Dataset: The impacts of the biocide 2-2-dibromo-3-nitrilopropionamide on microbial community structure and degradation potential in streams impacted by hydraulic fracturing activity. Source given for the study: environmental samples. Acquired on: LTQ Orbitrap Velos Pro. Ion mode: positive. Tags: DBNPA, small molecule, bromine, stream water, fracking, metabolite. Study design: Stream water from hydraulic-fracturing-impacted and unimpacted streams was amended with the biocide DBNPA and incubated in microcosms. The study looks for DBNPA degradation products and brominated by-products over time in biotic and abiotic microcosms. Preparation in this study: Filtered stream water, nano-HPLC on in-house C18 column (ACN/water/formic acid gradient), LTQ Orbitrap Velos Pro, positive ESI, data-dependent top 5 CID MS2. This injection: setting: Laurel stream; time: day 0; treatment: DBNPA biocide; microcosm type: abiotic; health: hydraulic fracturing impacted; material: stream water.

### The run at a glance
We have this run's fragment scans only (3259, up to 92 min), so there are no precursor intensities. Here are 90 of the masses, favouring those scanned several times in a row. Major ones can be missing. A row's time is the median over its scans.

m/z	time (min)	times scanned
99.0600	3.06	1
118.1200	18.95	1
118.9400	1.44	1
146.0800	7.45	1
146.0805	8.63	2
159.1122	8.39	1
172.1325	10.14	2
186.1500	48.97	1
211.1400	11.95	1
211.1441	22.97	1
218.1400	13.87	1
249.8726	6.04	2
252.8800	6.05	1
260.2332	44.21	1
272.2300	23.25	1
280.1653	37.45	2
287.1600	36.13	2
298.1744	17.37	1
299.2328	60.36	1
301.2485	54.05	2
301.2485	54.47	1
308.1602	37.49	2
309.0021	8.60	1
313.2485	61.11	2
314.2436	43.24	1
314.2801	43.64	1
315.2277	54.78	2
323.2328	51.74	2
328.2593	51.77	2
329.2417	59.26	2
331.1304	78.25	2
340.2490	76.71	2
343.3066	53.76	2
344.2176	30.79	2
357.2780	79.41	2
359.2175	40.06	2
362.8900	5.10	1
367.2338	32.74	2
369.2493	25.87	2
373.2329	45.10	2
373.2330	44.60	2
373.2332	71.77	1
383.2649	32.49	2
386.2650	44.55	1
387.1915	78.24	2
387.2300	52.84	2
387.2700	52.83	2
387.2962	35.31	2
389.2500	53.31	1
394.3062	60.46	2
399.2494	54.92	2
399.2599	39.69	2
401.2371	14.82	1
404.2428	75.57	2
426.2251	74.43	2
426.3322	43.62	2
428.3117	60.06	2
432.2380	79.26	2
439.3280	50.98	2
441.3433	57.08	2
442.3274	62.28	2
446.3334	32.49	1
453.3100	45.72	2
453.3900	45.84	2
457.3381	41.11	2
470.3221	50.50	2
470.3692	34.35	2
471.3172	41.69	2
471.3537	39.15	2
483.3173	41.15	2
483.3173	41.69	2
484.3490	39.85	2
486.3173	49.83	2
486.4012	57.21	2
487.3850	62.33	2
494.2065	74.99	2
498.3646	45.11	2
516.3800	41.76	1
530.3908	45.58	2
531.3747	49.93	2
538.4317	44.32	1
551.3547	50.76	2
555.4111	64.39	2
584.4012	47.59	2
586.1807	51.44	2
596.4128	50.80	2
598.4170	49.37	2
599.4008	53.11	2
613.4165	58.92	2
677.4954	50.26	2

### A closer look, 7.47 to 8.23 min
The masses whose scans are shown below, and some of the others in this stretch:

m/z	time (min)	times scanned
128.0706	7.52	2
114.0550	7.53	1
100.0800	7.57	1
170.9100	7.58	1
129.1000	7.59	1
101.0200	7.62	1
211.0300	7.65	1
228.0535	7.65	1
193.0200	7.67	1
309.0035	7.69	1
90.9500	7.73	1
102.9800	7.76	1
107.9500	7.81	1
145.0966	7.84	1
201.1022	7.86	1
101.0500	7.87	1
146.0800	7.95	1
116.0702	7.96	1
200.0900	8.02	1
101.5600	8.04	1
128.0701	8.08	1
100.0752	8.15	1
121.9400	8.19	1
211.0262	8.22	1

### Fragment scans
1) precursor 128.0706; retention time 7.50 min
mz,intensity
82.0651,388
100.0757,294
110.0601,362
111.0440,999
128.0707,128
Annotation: Ion formula C6H10NO2+; adduct and structure open. Estimated probability 1.00.
Peaks:
- m/z 82.0651 C5H8N+ (loss of CH2O2)
- m/z 100.0757 C5H10NO+ (loss of CO)
- m/z 110.0601 C6H8NO+ (loss of H2O)
- m/z 111.0440 C6H7O2+ (loss of NH3)
- m/z 128.0707 precursor

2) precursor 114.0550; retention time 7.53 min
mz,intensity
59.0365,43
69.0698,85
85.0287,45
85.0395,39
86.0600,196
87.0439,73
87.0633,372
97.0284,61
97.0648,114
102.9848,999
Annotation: Ion formula C5H8NO2+; adduct and structure open. Some main peaks are unassigned, so the spectrum may be mixed.

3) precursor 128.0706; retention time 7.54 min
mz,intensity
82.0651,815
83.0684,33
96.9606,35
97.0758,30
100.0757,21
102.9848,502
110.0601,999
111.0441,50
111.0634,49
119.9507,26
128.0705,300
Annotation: Tentative composition C6H10NO2+. This spectrum alone may not be enough to confirm it. Estimated probability 0.84.
Peaks:
- m/z 82.0651 C5H8N+ (loss of CH2O2)
- m/z 110.0601 C6H8NO+ (loss of H2O)
- m/z 111.0441 C6H7O2+ (loss of NH3)
- m/z 128.0705 precursor

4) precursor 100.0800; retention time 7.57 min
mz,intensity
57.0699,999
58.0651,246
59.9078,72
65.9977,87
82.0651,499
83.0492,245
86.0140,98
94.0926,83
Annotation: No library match. No confident formula.

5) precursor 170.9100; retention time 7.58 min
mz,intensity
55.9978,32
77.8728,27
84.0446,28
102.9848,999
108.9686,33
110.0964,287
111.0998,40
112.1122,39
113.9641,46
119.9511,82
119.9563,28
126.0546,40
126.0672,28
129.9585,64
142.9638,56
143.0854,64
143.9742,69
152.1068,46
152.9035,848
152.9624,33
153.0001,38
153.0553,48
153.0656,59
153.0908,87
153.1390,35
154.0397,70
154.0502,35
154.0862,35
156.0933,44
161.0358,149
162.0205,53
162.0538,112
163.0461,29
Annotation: Likely inorganic or metal-containing ion. This scan alone may not settle the call. Estimated probability 0.78.

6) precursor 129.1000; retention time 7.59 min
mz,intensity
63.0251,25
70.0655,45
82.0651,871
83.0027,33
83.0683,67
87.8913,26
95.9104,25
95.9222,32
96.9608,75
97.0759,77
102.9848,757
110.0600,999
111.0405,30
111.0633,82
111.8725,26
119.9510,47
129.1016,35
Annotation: Likely formula C6H12N2O ([M+H]+, ion C6H13N2O+). Some main peaks are unassigned, so the spectrum may be mixed.

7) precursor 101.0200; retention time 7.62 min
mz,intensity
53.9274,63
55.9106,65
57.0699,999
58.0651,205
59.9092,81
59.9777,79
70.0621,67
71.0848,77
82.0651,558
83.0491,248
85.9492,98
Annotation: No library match. No confident formula.

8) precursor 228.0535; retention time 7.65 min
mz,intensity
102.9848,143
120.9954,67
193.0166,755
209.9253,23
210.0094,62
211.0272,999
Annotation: Tentative composition C6H14NO6S+. Estimated probability 0.69.
Peaks:
- m/z 102.9848 C3H3O2S+
- m/z 120.9954 C3H5O3S+
- m/z 193.0166 C6H9O5S+ (loss of H2O + NH3)
- m/z 211.0272 C6H11O6S+ (loss of NH3)
Possible structures for C6H10O6S [M+NH4]+ (probability):
- 0.13 3-(2-carboxyethylsulfonyl)propanoic acid, O=C(O)CCS(=O)(=O)CCC(=O)O
- 0.03 O=C(O)C(O)CSCC(O)C(=O)O
- 0.84 other

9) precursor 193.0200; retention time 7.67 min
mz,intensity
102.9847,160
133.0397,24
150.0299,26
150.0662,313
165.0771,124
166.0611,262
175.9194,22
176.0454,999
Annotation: Reads as calcium adduct ion (CaC5H13O3S+). Estimated probability 0.54.

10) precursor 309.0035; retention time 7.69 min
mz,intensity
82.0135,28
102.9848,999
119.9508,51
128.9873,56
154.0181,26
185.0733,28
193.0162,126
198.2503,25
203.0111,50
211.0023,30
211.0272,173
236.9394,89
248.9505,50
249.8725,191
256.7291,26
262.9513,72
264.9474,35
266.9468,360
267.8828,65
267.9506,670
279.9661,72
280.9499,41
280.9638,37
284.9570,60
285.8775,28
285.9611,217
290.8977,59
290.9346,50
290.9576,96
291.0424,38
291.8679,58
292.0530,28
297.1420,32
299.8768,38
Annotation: Likely inorganic or metal-containing ion. Estimated probability 0.80.

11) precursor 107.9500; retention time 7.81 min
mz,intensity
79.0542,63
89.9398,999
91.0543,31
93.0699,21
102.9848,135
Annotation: Likely inorganic or metal-containing ion. Estimated probability 0.80.

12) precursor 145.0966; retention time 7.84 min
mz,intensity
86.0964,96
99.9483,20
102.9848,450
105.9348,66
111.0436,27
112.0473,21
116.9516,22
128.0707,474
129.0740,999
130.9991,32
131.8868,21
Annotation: Likely formula C6H12N2O2 ([M+H]+, ion C6H13N2O2+). Some main peaks are unassigned, so the spectrum may be mixed.

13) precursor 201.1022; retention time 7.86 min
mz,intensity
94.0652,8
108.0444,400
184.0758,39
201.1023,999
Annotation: [M+H]+ of C12H12N2O; a weak lead is 4,4`-Oxydianiline, Nc1ccc(Oc2ccc(N)cc2)cc1 or something close to it. Estimated probability 0.63. Likely class: Benzene and substituted derivatives.
Peaks:
- m/z 108.0444 C6H6NO+ (loss of C6H7N)
- m/z 184.0758 C12H10NO+ (loss of NH3)
- m/z 201.1023 precursor
Possible structures for C12H12N2O [M+H]+ (probability):
- 0.30 4,4`-Oxydianiline, Nc1ccc(Oc2ccc(N)cc2)cc1
- 0.70 other

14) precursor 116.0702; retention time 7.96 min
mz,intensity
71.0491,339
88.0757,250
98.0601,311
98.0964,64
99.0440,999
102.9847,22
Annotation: Ion formula C5H10NO2+; adduct and structure open. Estimated probability 0.99.
Peaks:
- m/z 71.0491 C4H7O+ (loss of CH3NO)
- m/z 88.0757 C4H10NO+ (loss of CO)
- m/z 98.0601 C5H8NO+ (loss of H2O)
- m/z 99.0440 C5H7O2+ (loss of NH3)

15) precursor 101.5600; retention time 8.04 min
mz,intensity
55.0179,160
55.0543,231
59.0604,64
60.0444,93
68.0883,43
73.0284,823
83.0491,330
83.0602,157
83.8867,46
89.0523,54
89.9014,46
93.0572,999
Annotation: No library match. No confident formula.

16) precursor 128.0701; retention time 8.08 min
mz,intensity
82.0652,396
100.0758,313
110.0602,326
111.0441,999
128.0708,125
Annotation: Ion formula C6H10NO2+; adduct and structure open. Estimated probability 1.00.
Peaks:
- m/z 82.0652 C5H8N+ (loss of CH2O2)
- m/z 100.0758 C5H10NO+ (loss of CO)
- m/z 110.0602 C6H8NO+ (loss of H2O)
- m/z 111.0441 C6H7O2+ (loss of NH3)
- m/z 128.0708 precursor

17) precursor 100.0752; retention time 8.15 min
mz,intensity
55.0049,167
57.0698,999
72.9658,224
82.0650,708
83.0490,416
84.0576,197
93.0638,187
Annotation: Ion formula C5H10NO+; adduct and structure open. Estimated probability 0.99.
Peaks:
- m/z 57.0698 C4H9+ (loss of HNCO)
- m/z 82.0650 C5H8N+ (loss of H2O)
- m/z 83.0490 C5H7O+ (loss of NH3)

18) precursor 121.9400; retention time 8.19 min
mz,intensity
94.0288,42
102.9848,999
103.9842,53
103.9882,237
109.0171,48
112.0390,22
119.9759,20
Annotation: Likely inorganic or metal-containing ion. Estimated probability 0.80.

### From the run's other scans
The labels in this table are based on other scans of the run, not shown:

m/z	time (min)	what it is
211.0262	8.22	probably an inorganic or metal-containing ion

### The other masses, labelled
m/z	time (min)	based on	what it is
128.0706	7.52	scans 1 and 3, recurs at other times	C6H10NO2+ (perhaps background, or a peak's tail)
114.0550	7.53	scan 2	probably C5H8NO2+ (the spectrum may be mixed)
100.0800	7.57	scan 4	unknown
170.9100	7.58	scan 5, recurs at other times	probably an inorganic or metal-containing ion (perhaps background, or a peak's tail)
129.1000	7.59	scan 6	probably C6H12N2O [M+H]+ (the spectrum may be mixed)
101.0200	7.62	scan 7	unknown
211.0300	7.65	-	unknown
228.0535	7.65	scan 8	tentatively C6H14NO6S+
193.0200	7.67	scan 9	probably a calcium adduct ion
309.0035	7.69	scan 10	probably an inorganic or metal-containing ion
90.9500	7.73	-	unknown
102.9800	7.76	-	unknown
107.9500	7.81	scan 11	probably an inorganic or metal-containing ion
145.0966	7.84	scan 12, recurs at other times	probably C6H12N2O2 [M+H]+ (the spectrum may be mixed) (perhaps background, or a peak's tail)
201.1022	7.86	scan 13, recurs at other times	tentatively 4,4`-Oxydianiline or an isomer, C12H12N2O [M+H]+, usually a lab contaminant (perhaps background, or a peak's tail)
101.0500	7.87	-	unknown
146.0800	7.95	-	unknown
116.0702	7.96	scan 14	C5H10NO2+
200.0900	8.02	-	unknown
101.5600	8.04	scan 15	unknown
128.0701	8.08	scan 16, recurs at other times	C6H10NO2+ (perhaps background, or a peak's tail)
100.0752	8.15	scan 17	C5H10NO+
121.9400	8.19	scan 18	probably an inorganic or metal-containing ion